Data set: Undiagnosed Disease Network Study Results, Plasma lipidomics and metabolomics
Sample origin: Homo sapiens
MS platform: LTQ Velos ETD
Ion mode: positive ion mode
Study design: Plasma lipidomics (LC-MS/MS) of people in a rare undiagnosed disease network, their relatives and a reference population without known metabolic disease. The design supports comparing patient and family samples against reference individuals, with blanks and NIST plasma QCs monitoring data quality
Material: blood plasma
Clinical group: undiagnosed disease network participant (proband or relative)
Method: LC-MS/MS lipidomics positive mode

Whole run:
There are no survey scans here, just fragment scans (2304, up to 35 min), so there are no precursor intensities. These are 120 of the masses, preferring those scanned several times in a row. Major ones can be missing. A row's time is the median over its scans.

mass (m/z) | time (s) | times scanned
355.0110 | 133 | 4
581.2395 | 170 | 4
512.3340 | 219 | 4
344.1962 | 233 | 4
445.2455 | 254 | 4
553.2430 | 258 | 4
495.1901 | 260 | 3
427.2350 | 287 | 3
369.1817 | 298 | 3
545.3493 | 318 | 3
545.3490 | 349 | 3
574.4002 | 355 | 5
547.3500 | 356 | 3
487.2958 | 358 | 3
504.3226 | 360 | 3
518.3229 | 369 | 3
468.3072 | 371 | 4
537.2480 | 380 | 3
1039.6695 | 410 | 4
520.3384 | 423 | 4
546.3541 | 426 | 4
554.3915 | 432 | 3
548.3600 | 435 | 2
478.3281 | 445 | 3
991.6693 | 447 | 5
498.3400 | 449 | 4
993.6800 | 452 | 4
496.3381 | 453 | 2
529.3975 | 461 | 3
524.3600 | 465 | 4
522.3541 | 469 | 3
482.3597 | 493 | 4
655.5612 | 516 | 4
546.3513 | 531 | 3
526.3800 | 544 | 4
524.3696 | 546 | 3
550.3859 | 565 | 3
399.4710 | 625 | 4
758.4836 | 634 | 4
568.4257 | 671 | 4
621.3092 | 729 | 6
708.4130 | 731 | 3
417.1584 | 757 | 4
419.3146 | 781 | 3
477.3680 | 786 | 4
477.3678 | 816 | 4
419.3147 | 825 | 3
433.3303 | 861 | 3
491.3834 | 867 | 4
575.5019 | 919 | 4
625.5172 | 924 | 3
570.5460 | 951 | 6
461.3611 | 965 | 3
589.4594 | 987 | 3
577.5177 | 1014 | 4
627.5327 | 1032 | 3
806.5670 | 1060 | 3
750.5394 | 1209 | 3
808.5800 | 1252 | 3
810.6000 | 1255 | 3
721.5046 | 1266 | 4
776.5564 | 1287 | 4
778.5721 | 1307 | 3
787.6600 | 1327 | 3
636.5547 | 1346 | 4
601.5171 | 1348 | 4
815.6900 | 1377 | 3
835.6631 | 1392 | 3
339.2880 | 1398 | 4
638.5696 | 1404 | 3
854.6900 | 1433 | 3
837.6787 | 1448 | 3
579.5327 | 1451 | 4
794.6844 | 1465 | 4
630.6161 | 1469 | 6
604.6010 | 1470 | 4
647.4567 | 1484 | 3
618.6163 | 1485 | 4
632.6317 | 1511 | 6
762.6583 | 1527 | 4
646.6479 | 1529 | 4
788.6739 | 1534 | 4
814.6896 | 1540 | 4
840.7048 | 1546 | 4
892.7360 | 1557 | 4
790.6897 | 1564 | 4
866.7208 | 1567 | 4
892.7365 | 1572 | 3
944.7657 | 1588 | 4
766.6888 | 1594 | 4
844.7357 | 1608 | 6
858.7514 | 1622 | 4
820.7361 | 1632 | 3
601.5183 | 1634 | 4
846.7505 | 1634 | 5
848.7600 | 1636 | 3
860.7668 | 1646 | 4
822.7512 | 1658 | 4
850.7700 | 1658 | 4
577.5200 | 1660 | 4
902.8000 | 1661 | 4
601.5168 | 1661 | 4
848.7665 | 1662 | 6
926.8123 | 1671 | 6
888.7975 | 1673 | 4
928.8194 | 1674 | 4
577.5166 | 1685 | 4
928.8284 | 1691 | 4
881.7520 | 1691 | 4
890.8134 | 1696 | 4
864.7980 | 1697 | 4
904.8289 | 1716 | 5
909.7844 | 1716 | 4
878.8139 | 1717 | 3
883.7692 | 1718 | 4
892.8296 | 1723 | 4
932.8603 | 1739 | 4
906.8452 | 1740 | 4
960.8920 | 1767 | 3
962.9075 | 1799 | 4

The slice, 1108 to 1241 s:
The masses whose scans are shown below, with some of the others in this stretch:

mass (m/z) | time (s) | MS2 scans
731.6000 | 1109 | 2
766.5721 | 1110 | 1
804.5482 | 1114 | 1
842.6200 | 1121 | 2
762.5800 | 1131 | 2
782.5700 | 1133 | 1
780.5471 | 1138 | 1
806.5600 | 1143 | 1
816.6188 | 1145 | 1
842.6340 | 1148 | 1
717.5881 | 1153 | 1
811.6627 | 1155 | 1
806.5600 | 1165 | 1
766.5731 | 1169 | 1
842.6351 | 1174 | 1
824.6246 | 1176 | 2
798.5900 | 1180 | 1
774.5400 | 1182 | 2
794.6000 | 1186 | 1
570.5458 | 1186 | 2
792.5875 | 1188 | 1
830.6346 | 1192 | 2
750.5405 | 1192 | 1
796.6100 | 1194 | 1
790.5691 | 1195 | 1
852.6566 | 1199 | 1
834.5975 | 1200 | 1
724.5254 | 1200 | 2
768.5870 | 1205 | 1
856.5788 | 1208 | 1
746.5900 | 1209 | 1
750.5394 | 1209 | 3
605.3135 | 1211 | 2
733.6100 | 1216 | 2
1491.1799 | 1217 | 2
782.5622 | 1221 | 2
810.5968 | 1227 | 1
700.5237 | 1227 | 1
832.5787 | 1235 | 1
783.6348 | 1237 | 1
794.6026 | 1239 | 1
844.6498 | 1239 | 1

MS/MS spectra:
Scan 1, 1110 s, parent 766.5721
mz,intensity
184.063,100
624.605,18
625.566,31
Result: Probably PC 36:3, C44H82NO8P, as [M+H-H2O]+. (p = 0.82).
Assigned peaks: 625.566: C39H78O3P+ (C5H3NO4 lost) | 624.605: C43H78NO+ (CH3O6P lost)

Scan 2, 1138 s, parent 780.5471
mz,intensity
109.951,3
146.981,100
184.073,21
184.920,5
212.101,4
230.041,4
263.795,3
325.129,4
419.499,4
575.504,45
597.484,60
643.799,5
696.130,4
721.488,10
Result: Likely formula C42H80NO8P ([M+Na]+, ion C42H80NNaO8P+). (p = 0.81). Likely class: Glycerophospholipids.
Assigned peaks: 575.504: C37H67O4+ | 146.981: C2H5NaO4P+

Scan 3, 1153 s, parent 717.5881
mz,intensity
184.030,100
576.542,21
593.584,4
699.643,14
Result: Likely formula C40H81N2O6P ([M+H]+, ion C40H82N2O6P+). (p = 0.72)

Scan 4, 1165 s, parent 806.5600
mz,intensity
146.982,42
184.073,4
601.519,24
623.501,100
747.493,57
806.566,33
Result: Probably PC 36:3, C44H82NO8P, as [M+Na]+. (p = 0.84).
Assigned peaks: 806.566: C44H82NNaO8P+ (precursor) | 747.493: C41H73NaO8P+ (C3H9N lost) | 601.519: C39H69O4+ | 146.982: C2H5NaO4P+

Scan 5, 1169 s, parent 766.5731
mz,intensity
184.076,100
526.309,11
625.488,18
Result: Best ion formula, uncertain: C44H81NO7P+. A better scan would help confirm this. (p = 0.79).
Assigned peaks: 184.076: C12H10NO+

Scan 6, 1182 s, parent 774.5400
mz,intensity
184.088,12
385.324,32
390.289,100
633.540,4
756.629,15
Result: The ion is C45H77NO7P+. (p = 0.98) Likely class: Glycerophospholipids. A better scan would help confirm this.

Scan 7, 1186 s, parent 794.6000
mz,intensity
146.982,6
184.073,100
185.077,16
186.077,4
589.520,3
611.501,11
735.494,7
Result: Best ion formula, uncertain: C46H85NO7P+. (p = 0.63). Likely class: Glycerophospholipids.
Assigned peaks: 184.073: C5H15NO4P+

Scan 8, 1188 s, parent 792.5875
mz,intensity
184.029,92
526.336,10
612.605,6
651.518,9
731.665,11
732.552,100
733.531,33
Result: Best ion formula, uncertain: C46H83NO7P+.

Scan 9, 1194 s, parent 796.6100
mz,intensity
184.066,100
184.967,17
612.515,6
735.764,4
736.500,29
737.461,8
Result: Best ion formula, uncertain: C46H85NO7P+. The selected precursor is its M+2 isotope peak.

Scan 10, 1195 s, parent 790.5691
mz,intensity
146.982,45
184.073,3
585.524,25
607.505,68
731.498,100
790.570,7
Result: Likely formula C44H82NO7P ([M+Na]+, ion C44H82NNaO7P+). (p = 0.75). Likely class: Glycerophospholipids.
Assigned peaks: 790.570: C44H82NNaO7P+ (precursor) | 731.498: C41H73NaO7P+ (C3H9N lost) | 585.524: C39H69O3+ | 146.982: C2H5NaO4P+

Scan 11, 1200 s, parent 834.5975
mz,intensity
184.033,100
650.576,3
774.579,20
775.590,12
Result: Best ion formula, uncertain: C48H85NO8P+. A better scan would help confirm this.

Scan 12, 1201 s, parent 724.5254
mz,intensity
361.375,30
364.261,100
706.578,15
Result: The ion is C41H75NO7P+. (p = 0.98). Likely class: Glycerophospholipids. A better scan would help confirm this.
Assigned peaks: 364.261: C18H39NO4P+

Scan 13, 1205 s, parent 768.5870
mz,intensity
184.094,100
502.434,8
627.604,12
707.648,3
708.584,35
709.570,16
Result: Best ion formula, uncertain: C44H83NO7P+. A better scan would help confirm this.

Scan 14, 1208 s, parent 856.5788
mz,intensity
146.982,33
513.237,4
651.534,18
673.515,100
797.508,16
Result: A weak lead: PC 40:6, C48H84NO8P, [M+Na]+. (p = 0.61).
Assigned peaks: 797.508: C45H75NaO8P+ (C3H9N lost) | 513.237: C27H39NaO6P+ | 146.982: C2H5NaO4P+

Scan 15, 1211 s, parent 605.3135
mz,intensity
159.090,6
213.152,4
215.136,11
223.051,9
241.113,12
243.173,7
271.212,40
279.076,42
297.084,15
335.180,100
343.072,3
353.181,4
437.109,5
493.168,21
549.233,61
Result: The ion is C33H51O6P2+. A better scan would help confirm this.

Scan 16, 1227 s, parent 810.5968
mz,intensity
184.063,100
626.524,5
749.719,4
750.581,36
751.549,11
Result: Best ion formula, uncertain: C46H85NO8P+.

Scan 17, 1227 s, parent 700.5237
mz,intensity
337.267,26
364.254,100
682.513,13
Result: The ion is C39H75NO7P+. A better scan would help confirm this.

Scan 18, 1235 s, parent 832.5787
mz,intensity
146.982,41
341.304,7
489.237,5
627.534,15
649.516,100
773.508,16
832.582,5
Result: A weak lead: PC 38:4, C46H84NO8P, [M+Na]+. (p = 0.50).
Assigned peaks: 832.582: C46H84NNaO8P+ (precursor) | 773.508: C43H75NaO8P+ (C3H9N lost) | 627.534: C41H71O4+ | 489.237: C25H39NaO6P+ | 341.304: C21H41O3+ | 146.982: C2H5NaO4P+

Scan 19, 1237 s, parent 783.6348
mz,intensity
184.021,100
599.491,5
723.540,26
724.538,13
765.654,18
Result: Best ion formula, uncertain: C45H88N2O6P+. A better scan would help confirm this. Some main peaks are unassigned, so the spectrum may be mixed.

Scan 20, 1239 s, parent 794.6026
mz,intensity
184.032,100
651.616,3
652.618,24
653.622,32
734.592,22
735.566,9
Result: Likely formula C46H84NO7P ([M+H]+, ion C46H85NO7P+). (p = 0.75).
Assigned peaks: 735.566: C44H80O6P+ (C2H5NO lost) | 653.622: C45H81O2+ (CH4NO5P lost)

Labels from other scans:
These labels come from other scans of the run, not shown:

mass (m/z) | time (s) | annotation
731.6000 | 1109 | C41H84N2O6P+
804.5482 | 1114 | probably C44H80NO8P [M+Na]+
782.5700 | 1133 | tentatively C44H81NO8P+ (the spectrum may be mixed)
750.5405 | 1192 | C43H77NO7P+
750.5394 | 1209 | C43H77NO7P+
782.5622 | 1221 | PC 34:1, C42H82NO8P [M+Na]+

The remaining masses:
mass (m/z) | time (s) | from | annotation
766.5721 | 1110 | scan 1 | likely PC 36:3, C44H82NO8P [M+H-H2O]+
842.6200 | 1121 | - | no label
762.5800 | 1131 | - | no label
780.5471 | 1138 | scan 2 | probably C42H80NO8P [M+Na]+
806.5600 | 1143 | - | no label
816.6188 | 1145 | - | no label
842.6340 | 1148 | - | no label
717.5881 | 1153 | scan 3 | probably C40H81N2O6P [M+H]+
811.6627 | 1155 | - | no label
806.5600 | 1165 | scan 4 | likely PC 36:3, C44H82NO8P [M+Na]+
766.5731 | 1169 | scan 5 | tentatively C44H81NO7P+
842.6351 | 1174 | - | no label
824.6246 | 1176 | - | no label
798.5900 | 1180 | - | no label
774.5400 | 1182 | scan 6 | probably C45H77NO7P+
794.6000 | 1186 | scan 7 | tentatively C46H85NO7P+
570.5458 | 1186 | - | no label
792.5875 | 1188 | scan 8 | tentatively C46H83NO7P+
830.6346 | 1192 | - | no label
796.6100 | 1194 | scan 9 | perhaps an isotope peak of C46H85NO7P+
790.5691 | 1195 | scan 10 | probably C44H82NO7P [M+Na]+
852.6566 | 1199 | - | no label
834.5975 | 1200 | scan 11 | tentatively C48H85NO8P+
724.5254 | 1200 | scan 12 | probably C41H75NO7P+
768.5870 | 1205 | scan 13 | tentatively C44H83NO7P+
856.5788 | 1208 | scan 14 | tentatively PC 40:6, C48H84NO8P [M+Na]+
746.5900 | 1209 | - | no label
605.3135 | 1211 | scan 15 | probably C33H51O6P2+
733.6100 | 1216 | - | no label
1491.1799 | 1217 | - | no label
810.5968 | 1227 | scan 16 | tentatively C46H85NO8P+
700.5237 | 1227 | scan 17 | probably C39H75NO7P+
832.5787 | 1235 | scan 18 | tentatively PC 38:4, C46H84NO8P [M+Na]+
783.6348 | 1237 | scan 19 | tentatively C45H88N2O6P+ (the spectrum may be mixed)
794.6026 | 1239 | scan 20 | probably C46H84NO7P [M+H]+
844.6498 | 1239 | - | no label